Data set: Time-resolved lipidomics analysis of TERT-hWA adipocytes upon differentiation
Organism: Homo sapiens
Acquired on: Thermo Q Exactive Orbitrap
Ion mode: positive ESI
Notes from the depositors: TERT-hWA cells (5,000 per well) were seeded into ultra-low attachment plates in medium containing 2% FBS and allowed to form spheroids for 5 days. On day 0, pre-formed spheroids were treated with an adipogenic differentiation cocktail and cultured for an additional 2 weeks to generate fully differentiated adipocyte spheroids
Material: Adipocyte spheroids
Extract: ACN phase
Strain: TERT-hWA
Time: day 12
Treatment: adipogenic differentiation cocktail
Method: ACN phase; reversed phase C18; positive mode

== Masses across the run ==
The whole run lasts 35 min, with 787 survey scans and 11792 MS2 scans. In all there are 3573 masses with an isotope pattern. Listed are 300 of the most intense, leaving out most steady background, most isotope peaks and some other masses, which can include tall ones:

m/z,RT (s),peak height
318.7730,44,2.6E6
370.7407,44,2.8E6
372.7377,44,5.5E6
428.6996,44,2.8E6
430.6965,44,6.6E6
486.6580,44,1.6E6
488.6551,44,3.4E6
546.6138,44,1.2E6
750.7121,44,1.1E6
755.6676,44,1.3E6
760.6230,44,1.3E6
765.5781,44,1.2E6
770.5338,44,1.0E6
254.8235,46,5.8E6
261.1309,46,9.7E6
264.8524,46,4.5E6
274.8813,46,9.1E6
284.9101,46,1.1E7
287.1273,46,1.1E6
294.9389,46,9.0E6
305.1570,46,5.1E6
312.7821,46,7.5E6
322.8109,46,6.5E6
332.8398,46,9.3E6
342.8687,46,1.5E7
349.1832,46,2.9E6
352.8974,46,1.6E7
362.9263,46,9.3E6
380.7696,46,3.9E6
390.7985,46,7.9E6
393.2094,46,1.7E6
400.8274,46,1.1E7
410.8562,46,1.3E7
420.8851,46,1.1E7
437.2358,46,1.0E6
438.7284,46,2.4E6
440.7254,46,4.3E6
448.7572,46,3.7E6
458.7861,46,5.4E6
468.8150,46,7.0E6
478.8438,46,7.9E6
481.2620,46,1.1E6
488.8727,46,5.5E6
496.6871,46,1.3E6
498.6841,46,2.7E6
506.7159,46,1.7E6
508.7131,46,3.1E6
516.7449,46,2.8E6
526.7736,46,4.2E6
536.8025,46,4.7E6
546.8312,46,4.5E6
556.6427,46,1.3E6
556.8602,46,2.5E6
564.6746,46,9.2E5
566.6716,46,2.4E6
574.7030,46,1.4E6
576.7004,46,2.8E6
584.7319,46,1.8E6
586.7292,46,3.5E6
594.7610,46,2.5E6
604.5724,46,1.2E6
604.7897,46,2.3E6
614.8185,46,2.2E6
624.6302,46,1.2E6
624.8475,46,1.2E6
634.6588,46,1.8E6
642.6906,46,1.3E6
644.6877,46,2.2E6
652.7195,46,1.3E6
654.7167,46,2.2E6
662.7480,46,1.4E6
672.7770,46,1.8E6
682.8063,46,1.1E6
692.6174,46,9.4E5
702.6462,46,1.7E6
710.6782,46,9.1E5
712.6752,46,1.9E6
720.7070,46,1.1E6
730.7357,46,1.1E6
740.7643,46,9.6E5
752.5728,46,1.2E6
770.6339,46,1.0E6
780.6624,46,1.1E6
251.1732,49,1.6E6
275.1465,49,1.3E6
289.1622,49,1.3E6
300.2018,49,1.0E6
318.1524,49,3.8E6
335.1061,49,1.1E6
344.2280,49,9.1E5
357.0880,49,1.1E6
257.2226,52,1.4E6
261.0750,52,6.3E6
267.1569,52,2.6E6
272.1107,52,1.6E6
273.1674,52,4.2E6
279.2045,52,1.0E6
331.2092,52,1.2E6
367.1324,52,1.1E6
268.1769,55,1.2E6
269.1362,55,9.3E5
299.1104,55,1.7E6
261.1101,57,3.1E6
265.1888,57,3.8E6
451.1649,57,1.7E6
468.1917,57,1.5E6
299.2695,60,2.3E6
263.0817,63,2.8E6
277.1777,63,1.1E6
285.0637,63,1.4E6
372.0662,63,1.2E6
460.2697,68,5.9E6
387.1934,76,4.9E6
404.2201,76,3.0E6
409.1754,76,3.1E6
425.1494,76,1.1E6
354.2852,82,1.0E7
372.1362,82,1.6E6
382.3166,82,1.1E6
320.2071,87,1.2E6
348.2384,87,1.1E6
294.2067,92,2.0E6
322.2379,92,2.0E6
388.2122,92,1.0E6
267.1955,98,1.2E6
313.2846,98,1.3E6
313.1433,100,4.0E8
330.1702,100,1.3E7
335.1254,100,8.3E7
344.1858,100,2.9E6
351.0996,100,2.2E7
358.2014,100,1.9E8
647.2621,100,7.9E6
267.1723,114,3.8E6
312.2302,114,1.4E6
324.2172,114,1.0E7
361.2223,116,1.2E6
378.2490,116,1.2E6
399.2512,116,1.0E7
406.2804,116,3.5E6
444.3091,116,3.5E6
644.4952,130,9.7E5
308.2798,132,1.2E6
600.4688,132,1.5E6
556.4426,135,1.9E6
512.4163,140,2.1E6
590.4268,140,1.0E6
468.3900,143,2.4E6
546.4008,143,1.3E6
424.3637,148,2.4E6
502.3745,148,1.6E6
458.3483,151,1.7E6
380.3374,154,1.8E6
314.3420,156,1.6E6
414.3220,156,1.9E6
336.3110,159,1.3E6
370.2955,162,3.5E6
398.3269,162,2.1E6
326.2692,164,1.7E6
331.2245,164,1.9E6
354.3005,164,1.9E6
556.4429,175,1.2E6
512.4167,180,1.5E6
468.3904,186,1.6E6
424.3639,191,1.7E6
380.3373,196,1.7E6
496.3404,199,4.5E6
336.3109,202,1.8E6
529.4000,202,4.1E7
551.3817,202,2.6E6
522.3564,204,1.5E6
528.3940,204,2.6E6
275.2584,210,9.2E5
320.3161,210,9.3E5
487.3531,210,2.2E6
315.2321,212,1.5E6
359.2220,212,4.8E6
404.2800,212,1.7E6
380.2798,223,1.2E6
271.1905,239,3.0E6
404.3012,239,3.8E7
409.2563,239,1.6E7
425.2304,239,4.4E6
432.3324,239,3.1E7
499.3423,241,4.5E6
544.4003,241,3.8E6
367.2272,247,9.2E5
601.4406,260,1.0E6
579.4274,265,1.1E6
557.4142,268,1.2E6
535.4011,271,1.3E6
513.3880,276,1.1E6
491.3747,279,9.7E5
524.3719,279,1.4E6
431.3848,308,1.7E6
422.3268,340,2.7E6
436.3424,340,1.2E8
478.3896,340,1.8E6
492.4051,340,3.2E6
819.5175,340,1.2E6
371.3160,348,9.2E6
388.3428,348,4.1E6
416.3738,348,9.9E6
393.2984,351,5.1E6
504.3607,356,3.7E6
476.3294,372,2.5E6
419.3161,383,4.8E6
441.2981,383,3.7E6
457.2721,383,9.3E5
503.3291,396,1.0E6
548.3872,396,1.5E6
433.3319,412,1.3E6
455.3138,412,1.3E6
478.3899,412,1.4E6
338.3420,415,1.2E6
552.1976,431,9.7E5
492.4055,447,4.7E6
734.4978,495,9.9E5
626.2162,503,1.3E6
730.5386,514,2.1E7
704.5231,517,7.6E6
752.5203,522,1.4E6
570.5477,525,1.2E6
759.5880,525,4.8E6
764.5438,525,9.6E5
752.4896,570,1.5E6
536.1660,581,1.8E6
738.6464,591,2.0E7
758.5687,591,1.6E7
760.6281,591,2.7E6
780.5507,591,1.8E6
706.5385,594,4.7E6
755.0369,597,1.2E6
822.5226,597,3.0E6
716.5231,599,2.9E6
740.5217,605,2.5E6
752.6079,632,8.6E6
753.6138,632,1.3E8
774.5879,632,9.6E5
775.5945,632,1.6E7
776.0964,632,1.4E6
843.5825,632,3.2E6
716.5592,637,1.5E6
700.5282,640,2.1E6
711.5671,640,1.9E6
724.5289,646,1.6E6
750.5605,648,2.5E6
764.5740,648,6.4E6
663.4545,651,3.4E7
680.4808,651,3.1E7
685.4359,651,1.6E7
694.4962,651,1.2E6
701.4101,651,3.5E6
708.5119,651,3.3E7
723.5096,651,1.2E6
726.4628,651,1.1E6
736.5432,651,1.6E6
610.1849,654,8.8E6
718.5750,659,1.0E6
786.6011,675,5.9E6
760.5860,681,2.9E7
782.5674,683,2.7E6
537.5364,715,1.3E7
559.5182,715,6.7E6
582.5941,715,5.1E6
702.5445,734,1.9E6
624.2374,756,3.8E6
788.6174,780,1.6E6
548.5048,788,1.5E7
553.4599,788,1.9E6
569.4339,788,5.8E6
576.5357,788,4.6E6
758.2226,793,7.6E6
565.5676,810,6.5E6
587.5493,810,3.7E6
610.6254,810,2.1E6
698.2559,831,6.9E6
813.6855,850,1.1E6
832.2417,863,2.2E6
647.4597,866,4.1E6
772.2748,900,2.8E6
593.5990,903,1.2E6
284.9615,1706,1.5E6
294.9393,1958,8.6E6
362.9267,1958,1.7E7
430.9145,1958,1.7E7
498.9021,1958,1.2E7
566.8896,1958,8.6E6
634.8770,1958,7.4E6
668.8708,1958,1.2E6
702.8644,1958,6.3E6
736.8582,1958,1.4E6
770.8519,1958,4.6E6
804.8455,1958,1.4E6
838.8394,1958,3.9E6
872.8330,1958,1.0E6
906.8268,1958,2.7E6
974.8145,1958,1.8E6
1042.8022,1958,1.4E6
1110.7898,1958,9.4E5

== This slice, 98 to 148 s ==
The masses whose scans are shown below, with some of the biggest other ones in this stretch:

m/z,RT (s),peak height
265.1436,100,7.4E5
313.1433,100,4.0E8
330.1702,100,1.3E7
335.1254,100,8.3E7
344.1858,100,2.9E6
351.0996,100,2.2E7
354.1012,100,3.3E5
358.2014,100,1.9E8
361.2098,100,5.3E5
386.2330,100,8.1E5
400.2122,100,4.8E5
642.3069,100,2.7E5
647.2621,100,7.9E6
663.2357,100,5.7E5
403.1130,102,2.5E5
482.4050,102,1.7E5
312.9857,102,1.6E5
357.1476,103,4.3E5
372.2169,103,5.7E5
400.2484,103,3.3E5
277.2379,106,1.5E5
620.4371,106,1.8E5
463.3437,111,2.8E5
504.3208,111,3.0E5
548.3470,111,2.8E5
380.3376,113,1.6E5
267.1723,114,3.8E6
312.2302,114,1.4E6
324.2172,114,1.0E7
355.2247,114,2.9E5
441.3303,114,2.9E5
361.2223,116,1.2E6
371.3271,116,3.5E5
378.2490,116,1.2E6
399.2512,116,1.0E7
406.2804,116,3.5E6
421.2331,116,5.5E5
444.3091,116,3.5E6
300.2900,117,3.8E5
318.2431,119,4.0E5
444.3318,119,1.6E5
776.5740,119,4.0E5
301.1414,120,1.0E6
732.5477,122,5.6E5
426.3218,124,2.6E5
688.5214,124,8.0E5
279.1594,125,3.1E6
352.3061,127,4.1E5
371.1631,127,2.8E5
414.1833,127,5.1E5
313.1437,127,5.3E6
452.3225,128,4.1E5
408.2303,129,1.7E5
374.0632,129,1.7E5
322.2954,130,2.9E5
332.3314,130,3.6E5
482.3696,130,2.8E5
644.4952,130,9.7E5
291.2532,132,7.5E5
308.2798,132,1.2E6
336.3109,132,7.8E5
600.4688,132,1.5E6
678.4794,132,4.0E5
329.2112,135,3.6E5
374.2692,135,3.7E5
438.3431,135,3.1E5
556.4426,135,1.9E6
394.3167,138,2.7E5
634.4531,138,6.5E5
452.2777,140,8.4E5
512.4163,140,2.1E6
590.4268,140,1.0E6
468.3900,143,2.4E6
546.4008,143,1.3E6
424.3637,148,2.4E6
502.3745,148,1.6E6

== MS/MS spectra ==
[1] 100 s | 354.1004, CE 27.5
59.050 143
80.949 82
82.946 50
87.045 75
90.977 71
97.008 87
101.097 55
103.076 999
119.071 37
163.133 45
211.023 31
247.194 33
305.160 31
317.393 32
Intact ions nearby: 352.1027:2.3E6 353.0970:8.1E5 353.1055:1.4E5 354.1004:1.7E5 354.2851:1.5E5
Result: Small ions: 103.076 C5H11O2+, 101.097 C6H13O+, 87.045 C4H7O2+. The spectrum may be mixed.

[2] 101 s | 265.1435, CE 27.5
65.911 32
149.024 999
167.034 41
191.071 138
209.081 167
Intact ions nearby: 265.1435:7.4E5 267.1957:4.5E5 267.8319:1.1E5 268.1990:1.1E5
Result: Ion C15H21O4+, likely [M+H]+ of C15H20O4; structure open. Estimated probability 0.99. Likely class: Benzene and substituted derivatives.
Peak assignments: 149.024 C8H5O3+; 167.034 C8H7O4+ loss of C7H14; 191.071 C11H11O3+ loss of C4H10O; 209.081 C11H13O4+ loss of C4H8

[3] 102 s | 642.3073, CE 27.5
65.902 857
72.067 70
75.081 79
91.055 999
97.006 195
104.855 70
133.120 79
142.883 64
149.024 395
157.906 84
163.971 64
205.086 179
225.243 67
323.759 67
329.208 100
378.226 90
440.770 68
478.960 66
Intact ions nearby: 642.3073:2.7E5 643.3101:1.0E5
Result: Likely Benzyl butyl phthalate, CCCCOC(=O)c1ccccc1C(=O)OCc1ccccc1 or a close isomer (C19H20O4, [2M+NH4]+). This ion alone may not settle the call. Estimated probability 0.77.
Peak assignments: 75.081 C4H11O+; 91.055 C7H7+; 149.024 C8H5O3+; 205.086 C12H13O3+

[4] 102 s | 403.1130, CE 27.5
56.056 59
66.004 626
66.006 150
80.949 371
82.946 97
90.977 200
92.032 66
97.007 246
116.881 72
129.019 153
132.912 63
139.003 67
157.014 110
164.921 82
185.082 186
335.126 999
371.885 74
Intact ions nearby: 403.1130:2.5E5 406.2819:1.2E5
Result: Small ions: 157.014 C6H5O5+, 129.019 C5H5O4+.

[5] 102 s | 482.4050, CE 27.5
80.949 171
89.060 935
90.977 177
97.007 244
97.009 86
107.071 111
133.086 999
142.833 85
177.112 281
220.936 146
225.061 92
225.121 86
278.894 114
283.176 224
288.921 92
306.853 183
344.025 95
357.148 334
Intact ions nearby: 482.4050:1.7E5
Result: Ion C25H56NO7+, likely [M+NH4]+ of C25H52O7; structure open. Estimated probability 0.94. Likely class: Organooxygen compounds.
Candidates for C25H52O7 [M+NH4]+, with the chance of each: CCCCCCCCCCCCCOCCOCCOCCOCCOCCOCCO, p=0.24; other, p=0.76
Peak assignments: 107.071 C4H11O3+; 283.176 C12H27O7+

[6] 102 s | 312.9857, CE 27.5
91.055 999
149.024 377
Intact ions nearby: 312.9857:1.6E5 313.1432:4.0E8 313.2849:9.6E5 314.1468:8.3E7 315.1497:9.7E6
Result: Small ions: 91.055 C7H7+. Often a marker: 91.055 (benzyl or tropylium); isomers are possible. Tentative formulas, best first: C8H9O11S+ 0.95. The spectrum may be mixed.

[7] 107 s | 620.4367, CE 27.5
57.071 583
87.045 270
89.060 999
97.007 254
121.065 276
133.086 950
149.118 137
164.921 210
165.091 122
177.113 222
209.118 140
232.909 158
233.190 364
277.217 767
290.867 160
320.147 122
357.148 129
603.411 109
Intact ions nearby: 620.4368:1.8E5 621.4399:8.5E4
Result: Ion C32H62NO10+, likely [M+NH4]+ of C32H58O10; structure open. Estimated probability 0.94.
Candidates for C32H58O10 [M+NH4]+, with the chance of each: Igepal CA, CC(C)(C)CC(C)(C)c1ccc(OCCOCCOCCOCCOCCOCCOCCOCCOCCO)cc1, p=0.48; CCCCCCCCc1ccc(OCCOCCOCCOCCOCCOCCOCCOCCOCCO)cc1, p=0.10; other, p=0.42
Peak assignments: 57.071 C4H9+; 87.045 C4H7O2+; 89.060 C4H9O2+; 121.065 C8H9O+; 133.086 C6H13O3+; 149.118 C7H17O3+; 165.091 C10H13O2+; 177.113 C8H17O4+; 209.118 C12H17O3+; 233.190 C16H25O+; 277.217 C18H29O2+; 603.411 C32H59O10+ loss of NH3

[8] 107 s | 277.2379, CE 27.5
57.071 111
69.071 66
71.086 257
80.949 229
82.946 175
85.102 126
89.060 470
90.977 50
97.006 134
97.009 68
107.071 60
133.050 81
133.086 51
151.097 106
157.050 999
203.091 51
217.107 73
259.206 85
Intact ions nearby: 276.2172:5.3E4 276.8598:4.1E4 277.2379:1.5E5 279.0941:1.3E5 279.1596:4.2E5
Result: Ion C15H33O4+, likely [M+H]+ of C15H32O4; structure open. Much of the strong signal is not assigned to this ion.

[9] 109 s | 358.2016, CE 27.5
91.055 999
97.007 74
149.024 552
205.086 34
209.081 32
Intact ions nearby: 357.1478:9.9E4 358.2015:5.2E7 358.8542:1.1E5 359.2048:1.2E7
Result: Composition C21H28NO4+; not identified further. Estimated probability 1.00.
Peak assignments: 91.055 C7H7+; 149.024 C8H5O3+

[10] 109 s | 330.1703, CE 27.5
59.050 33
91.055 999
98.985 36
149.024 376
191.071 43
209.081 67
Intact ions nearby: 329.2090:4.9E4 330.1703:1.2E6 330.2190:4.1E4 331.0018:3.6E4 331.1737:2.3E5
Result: Comes out with scan 3, and the two masses fit one molecule, C19H20O4, as [2M+NH4]+ there and [M+NH4]+ here. So this ion is probably C19H24NO4+.
Peak assignments: 91.055 C7H7+; 149.024 C8H5O3+; 191.071 C11H11O3+; 209.081 C11H13O4+

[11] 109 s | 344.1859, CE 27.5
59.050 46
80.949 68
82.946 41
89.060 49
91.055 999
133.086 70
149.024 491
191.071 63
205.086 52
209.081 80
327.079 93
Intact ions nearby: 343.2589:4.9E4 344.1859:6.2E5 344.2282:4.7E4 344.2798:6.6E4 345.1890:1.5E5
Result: Composition C20H26NO4+; not identified further. Estimated probability 1.00.
Peak assignments: 59.050 C3H7O+; 91.055 C7H7+; 149.024 C8H5O3+; 191.071 C11H11O3+; 205.086 C12H13O3+; 209.081 C11H13O4+

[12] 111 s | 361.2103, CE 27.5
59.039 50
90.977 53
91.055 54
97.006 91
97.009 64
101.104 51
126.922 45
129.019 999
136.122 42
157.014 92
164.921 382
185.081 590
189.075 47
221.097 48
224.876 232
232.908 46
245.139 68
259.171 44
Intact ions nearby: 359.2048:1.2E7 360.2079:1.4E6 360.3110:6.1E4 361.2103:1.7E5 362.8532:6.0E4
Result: Small ions: 157.014 C6H5O5+, 129.019 C5H5O4+.

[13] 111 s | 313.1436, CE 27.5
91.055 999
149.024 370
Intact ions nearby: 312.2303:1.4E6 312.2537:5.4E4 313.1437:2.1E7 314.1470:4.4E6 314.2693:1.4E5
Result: Appears at about the same time as scan 3, and together they fit one molecule, C19H20O4, as [2M+NH4]+ there and [M+H]+ here. Likely Benzyl butyl phthalate, CCCCOC(=O)c1ccccc1C(=O)OCc1ccccc1 or a close isomer (C19H20O4, [M+H]+). Estimated probability 0.82.
Peak assignments: 91.055 C7H7+; 149.024 C8H5O3+

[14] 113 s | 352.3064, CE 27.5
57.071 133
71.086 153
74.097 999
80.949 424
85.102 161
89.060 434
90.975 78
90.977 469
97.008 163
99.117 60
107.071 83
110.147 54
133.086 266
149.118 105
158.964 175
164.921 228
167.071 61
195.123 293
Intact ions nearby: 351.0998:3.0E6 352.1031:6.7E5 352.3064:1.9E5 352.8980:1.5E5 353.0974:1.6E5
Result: Composition C18H42NO5+; not identified further. Estimated probability 0.97.
Peak assignments: 57.071 C4H9+; 71.086 C5H11+; 85.102 C6H13+; 99.117 C7H15+; 107.071 C4H11O3+; 149.118 C7H17O3+; 195.123 C8H19O5+

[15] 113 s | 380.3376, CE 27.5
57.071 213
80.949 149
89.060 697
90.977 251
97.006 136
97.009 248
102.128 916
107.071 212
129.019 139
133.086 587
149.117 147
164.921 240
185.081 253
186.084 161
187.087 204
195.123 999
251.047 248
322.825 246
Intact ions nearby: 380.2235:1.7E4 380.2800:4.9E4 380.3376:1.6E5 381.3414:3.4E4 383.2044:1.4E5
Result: Composition C20H46NO5+; not identified further. Estimated probability 0.96.
Peak assignments: 57.071 C4H9+; 107.071 C4H11O3+; 149.117 C7H17O3+; 195.123 C8H19O5+

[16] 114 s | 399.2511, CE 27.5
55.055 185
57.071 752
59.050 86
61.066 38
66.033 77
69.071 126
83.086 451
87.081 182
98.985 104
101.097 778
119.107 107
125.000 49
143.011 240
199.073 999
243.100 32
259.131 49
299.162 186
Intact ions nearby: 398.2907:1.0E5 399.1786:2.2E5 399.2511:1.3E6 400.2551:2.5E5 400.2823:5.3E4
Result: Level 2: Tri(butoxyethyl)phosphate | C18H39O7P | [M+H]+ | CCCCOCCOP(=O)(OCCOCCCC)OCCOCCCC.
Peak assignments: 55.055 C4H7+; 57.071 C4H9+; 59.050 C3H7O+; 83.086 C6H11+; 98.985 H4O4P+; 101.097 C6H13O+; 125.000 C2H6O4P+; 143.011 C2H8O5P+; 199.073 C6H16O5P+; 243.100 C8H20O6P+; 299.162 C12H28O6P+

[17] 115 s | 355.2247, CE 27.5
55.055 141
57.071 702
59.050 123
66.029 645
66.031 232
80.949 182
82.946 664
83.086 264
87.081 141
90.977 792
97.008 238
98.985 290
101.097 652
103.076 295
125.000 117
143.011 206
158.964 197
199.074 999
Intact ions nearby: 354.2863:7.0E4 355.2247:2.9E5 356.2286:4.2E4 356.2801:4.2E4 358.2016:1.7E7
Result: Small ions: 103.076 C5H11O2+, 101.097 C6H13O+, 87.081 C5H11O+.

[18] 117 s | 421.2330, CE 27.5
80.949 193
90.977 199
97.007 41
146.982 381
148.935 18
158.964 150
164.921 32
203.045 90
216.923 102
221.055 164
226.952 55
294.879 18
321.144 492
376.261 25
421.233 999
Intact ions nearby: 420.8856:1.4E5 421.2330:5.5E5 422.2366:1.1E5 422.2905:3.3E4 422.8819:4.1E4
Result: Elutes with scan 16, and together they fit one molecule, C18H39O7P, as [M+H]+ there and [M+Na]+ here. Likely Tri(butoxyethyl)phosphate, CCCCOCCOP(=O)(OCCOCCCC)OCCOCCCC (C18H39O7P, [M+Na]+). Estimated probability 0.87.
Candidates for C18H39O7P [M+Na]+, with the chance of each: Tri(butoxyethyl)phosphate, CCCCOCCOP(=O)(OCCOCCCC)OCCOCCCC, p=0.87; other, p=0.13
Peak assignments: 146.982 C2H5NaO4P+; 203.045 C6H13NaO4P+; 221.055 C6H15NaO5P+; 321.144 C12H27NaO6P+; 421.233 precursor

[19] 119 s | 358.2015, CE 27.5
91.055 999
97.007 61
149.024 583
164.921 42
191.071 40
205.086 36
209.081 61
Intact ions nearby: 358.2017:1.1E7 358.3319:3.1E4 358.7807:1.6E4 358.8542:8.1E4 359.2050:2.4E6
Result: Ion C21H28NO4+, likely [M+NH4]+ of C21H24O4; structure open. Estimated probability 0.97.
Candidates for C21H24O4 [M+NH4]+, with the chance of each: 1-O-butyl 2-O-(1-phenylpropyl) benzene-1,2-dicarboxylate, CCCCOC(=O)c1ccccc1C(=O)OC(CC)c1ccccc1, p=0.11; 1-O-butyl 2-O-(3-phenylpropyl) benzene-1,2-dicarboxylate, CCCCOC(=O)c1ccccc1C(=O)OCCCc1ccccc1, p=0.06; 1-O-butyl 3-O-(3-phenylpropyl) benzene-1,3-dicarboxylate, CCCCOC(=O)c1cccc(C(=O)OCCCc2ccccc2)c1, p=0.03; other, p=0.80
Peak assignments: 91.055 C7H7+; 149.024 C8H5O3+; 191.071 C11H11O3+; 209.081 C11H13O4+

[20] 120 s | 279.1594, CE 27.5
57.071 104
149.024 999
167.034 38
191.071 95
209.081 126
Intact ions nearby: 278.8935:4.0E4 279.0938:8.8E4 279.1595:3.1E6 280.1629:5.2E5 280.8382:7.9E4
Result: Ion C16H23O4+, likely [M+H]+ of C16H22O4; structure open. Estimated probability 0.96. Likely class: Benzene and substituted derivatives.
Candidates for C16H22O4 [M+H]+, with the chance of each: 2-O-pentan-2-yl 1-O-propyl benzene-1,2-dicarboxylate, CCCOC(=O)c1ccccc1C(=O)OC(C)CCC, p=0.06; Dibutyl phthalate, CCCCOC(=O)c1ccccc1C(=O)OCCCC, p=0.04; Diisobutyl phthalate, CC(C)COC(=O)c1ccccc1C(=O)OCC(C)C, p=0.03; other, p=0.87
Peak assignments: 57.071 C4H9+; 149.024 C8H5O3+; 191.071 C11H11O3+ loss of C5H12O; 209.081 C11H13O4+ loss of C5H10

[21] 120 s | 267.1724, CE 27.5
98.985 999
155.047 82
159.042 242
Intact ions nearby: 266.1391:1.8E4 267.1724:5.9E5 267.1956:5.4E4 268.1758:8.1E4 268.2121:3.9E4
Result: Putatively Tributyl phosphate (C12H27O4P, [M+H]+): CCCCOP(=O)(OCCCC)OCCCC.
Peak assignments: 98.985 H4O4P+; 155.047 C4H12O4P+

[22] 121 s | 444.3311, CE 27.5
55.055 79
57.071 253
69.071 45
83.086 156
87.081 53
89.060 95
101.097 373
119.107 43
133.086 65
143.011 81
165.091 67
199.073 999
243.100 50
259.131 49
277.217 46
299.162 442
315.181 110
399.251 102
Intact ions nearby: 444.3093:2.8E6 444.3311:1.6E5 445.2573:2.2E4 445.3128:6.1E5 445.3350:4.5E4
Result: Ion C24H46NO6+, likely [M+NH4]+ of C24H42O6; structure open. Much of the strong signal is not assigned to this ion. The spectrum may be mixed.

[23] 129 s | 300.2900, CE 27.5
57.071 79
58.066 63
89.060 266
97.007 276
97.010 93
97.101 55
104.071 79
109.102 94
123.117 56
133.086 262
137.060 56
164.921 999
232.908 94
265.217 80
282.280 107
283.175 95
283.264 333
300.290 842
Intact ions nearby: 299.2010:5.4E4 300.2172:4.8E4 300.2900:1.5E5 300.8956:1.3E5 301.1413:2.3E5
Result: Ion formula probably C18H38NO2+.

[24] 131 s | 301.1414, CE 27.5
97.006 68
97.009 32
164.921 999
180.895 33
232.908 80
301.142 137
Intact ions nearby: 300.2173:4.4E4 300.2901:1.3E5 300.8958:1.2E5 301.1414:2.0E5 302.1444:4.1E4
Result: Composition C16H22NaO4+; not identified further. This ion alone may not settle the call. Much of the strong signal is not assigned to this ion.

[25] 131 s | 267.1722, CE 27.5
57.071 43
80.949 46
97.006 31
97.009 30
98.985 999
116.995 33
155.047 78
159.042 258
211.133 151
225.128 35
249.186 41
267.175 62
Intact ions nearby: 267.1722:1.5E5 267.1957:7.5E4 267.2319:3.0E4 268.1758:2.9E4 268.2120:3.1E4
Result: Likely Tributyl phosphate, CCCCOP(=O)(OCCCC)OCCCC or a close isomer (C12H27O4P, [M+H]+). Estimated probability 0.74. The spectrum may be mixed.
Candidates for C12H27O4P [M+H]+, with the chance of each: Tributyl phosphate, CCCCOP(=O)(OCCCC)OCCCC, p=0.40; Triisobutyl phosphate, CC(C)COP(=O)(OCC(C)C)OCC(C)C, p=0.04; other, p=0.56
Peak assignments: 57.071 C4H9+; 98.985 H4O4P+; 155.047 C4H12O4P+; 267.175 precursor

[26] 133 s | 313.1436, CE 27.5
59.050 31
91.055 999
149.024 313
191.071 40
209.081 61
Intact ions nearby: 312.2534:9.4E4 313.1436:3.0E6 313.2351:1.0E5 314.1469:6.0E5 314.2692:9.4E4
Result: Likely Benzyl butyl phthalate, CCCCOC(=O)c1ccccc1C(=O)OCc1ccccc1 or a close isomer (C19H20O4, [M+H]+). Estimated probability 0.83.
Peak assignments: 91.055 C7H7+; 149.024 C8H5O3+; 191.071 C11H11O3+; 209.081 C11H13O4+

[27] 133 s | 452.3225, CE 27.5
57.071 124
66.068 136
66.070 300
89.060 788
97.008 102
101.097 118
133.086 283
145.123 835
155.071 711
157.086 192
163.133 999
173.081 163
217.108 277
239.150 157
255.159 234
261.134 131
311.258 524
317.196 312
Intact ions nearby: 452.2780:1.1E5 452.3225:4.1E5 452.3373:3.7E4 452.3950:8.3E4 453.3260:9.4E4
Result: Tentatively Bis[2-(2-butoxyethoxy)ethyl] hexandioate, CCCCOCCOCCOC(=O)CCCCC(=O)OCCOCCOCCCC (C22H42O8, [M+NH4]+). Estimated probability 0.69.
Candidates for C22H42O8 [M+NH4]+, with the chance of each: Bis[2-(2-butoxyethoxy)ethyl] hexandioate, CCCCOCCOCCOC(=O)CCCCC(=O)OCCOCCOCCCC, p=0.69; other, p=0.31
Peak assignments: 57.071 C4H9+; 89.060 C4H9O2+; 101.097 C6H13O+; 133.086 C6H13O3+; 145.123 C8H17O2+; 155.071 C8H11O3+; 157.086 C8H13O3+; 163.133 C8H19O3+; 173.081 C8H13O4+; 217.108 C10H17O5+; 239.150 C10H23O6+; 311.258 C19H35O3+

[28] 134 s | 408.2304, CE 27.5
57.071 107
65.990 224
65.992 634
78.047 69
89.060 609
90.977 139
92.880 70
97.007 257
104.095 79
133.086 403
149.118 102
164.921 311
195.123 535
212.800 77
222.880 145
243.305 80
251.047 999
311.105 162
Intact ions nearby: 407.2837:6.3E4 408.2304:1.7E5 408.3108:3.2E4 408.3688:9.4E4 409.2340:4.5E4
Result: Small ions: 149.118 C7H17O3+, 133.086 C6H13O3+, 89.060 C4H9O2+. Often a marker: 133.086 (polyethylene glycol unit), 89.060 (polyethylene glycol unit); isomers are possible. The spectrum may be mixed.

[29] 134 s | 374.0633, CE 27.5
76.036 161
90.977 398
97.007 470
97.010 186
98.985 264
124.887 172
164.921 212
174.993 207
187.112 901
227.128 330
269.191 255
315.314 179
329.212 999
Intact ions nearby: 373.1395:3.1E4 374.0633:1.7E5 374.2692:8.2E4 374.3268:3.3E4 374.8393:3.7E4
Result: Likely inorganic or metal-containing ion. This scan alone may not settle the call. Estimated probability 0.78. The spectrum may be mixed.

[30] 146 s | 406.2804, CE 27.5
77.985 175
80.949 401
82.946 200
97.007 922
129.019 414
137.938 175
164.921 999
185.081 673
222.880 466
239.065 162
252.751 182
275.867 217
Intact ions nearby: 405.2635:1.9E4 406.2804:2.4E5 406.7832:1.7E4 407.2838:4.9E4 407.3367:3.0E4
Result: Ion formula probably C20H40NO7+. Much of the strong signal is not assigned to this ion.

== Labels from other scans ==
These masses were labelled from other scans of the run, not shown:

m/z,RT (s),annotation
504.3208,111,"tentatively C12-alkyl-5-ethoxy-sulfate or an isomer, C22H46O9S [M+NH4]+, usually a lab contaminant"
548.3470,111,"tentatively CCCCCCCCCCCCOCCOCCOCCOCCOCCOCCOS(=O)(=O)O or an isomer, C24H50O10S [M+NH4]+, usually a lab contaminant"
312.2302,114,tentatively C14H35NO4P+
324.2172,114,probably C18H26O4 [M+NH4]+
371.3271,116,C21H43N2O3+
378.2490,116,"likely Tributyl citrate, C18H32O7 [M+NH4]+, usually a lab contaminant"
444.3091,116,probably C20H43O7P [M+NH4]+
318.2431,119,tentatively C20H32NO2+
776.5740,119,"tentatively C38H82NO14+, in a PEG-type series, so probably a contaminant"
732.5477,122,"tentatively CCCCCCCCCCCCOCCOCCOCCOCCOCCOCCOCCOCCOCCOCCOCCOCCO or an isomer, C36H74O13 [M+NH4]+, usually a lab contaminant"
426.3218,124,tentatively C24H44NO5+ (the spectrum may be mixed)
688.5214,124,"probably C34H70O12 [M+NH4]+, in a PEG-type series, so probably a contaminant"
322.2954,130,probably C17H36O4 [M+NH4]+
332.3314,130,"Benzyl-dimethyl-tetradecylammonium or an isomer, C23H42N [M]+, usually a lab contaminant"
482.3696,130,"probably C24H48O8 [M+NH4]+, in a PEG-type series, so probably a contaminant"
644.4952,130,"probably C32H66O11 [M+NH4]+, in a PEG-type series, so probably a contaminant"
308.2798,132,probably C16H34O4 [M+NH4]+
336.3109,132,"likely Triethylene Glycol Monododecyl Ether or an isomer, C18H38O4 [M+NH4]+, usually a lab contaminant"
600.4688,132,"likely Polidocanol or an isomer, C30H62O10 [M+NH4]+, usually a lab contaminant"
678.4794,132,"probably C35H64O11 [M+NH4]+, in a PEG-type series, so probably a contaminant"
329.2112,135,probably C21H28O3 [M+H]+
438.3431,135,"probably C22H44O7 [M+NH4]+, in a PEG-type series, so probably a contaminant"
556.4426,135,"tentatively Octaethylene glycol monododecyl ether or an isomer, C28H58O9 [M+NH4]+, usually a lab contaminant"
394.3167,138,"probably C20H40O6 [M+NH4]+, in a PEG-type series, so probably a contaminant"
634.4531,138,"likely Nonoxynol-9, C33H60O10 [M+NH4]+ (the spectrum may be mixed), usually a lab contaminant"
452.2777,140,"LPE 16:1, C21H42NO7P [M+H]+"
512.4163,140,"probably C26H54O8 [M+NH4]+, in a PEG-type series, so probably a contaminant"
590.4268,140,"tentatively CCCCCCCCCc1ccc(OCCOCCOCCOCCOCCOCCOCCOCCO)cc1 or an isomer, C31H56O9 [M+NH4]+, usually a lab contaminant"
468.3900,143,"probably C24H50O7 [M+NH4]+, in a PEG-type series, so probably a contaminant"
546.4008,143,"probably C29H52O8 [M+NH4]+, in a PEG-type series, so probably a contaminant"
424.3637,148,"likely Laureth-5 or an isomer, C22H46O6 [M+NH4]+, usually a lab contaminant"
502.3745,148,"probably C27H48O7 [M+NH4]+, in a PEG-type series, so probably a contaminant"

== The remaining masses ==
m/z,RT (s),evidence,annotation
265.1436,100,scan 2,probably C15H20O4 [M+H]+
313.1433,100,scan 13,"likely Benzyl butyl phthalate or an isomer, C19H20O4 [M+H]+, usually a lab contaminant"
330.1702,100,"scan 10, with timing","probably [M+NH4]+ of the molecule that gives 313.1433 (likely Benzyl butyl phthalate or an isomer), usually a lab contaminant"
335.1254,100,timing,"probably [M+Na]+ of the molecule that gives 313.1433 (likely Benzyl butyl phthalate or an isomer), usually a lab contaminant"
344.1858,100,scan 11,C20H26NO4+
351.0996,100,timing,"probably [M+K]+ of the molecule that gives 313.1433 (likely Benzyl butyl phthalate or an isomer), usually a lab contaminant"
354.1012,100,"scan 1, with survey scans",probably an isotope peak of 351.0996
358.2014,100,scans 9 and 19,probably C21H24O4 [M+NH4]+
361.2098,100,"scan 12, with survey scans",probably an isotope peak of 358.2014
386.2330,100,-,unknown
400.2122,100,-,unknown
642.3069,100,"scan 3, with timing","probably [2M+NH4]+ of the molecule that gives 313.1433 (likely Benzyl butyl phthalate or an isomer), usually a lab contaminant"
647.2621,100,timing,"probably [2M+Na]+ of the molecule that gives 313.1433 (likely Benzyl butyl phthalate or an isomer), usually a lab contaminant"
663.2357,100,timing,"probably [2M+K]+ of the molecule that gives 313.1433 (likely Benzyl butyl phthalate or an isomer), usually a lab contaminant"
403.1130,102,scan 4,unknown
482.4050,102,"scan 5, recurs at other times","probably C25H52O7 [M+NH4]+ (perhaps background, or a peak's tail)"
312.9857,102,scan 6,unknown
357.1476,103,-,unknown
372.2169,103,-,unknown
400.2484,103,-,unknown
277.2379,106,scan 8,probably C15H32O4 [M+H]+ (the spectrum may be mixed)
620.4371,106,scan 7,"probably C32H58O10 [M+NH4]+, in a PEG-type series, so probably a contaminant"
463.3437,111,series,"probably an ethoxylated polymer, in a series with steps of C2H4O"
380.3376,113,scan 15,C20H46NO5+
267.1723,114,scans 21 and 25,"putatively Tributyl phosphate, C12H27O4P [M+H]+, usually a lab contaminant"
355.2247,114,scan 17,unknown
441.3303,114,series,"probably an ethoxylated polymer, in a series with steps of C2H4O"
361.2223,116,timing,"probably [M+H]+ of the molecule that gives 378.2490 (likely Tributyl citrate), usually a lab contaminant"
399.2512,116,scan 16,"putatively Tri(butoxyethyl)phosphate, C18H39O7P [M+H]+, usually a lab contaminant"
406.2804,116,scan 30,tentatively C20H40NO7+ (the spectrum may be mixed)
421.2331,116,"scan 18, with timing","probably [M+Na]+ of the molecule that gives 399.2512 (putatively Tri(butoxyethyl)phosphate), usually a lab contaminant"
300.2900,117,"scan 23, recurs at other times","tentatively C18H38NO2+ (perhaps background, or a peak's tail)"
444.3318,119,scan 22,"probably C24H42O6 [M+NH4]+ (the spectrum may be mixed), in a PEG-type series, so probably a contaminant"
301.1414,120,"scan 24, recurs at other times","probably C16H22NaO4+ (the spectrum may be mixed) (perhaps background, or a peak's tail)"
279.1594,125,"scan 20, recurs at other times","probably C16H22O4 [M+H]+ (perhaps background, or a peak's tail)"
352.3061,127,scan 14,C18H42NO5+
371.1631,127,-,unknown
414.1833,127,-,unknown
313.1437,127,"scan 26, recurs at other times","likely Benzyl butyl phthalate or an isomer, C19H20O4 [M+H]+, usually a lab contaminant (perhaps background, or a peak's tail)"
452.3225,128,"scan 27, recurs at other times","tentatively Bis[2-(2-butoxyethoxy)ethyl] hexandioate, C22H42O8 [M+NH4]+, usually a lab contaminant (perhaps background, or a peak's tail)"
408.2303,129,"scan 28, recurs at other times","unknown (perhaps background, or a peak's tail)"
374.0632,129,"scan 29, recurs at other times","probably an inorganic or metal-containing ion (perhaps background, or a peak's tail)"
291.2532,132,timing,probably [M+H]+ of the molecule that gives 308.2798 (C16H34O4)
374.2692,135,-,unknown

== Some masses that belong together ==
- At 100 s, 7 masses probably come from one molecule, likely Benzyl butyl phthalate or an isomer (C19H20O4), usually a lab contaminant: 313.1433 [M+H]+, 335.1254 [M+Na]+, 330.1702 [M+NH4]+, 351.0996 [M+K]+, 647.2621 [2M+Na]+, 642.3069 [2M+NH4]+ and 663.2357 [2M+K]+.
- At 116 s, 2 masses probably come from one molecule, putatively Tri(butoxyethyl)phosphate (C18H39O7P), usually a lab contaminant: 399.2512 [M+H]+ and 421.2331 [M+Na]+.
- At 116 s, 2 masses probably come from one molecule, likely Tributyl citrate (C18H32O7), usually a lab contaminant: 378.2490 [M+NH4]+ and 361.2223 [M+H]+.
- At 132 s, 2 masses probably come from one molecule, C16H34O4: 308.2798 [M+NH4]+ and 291.2532 [M+H]+.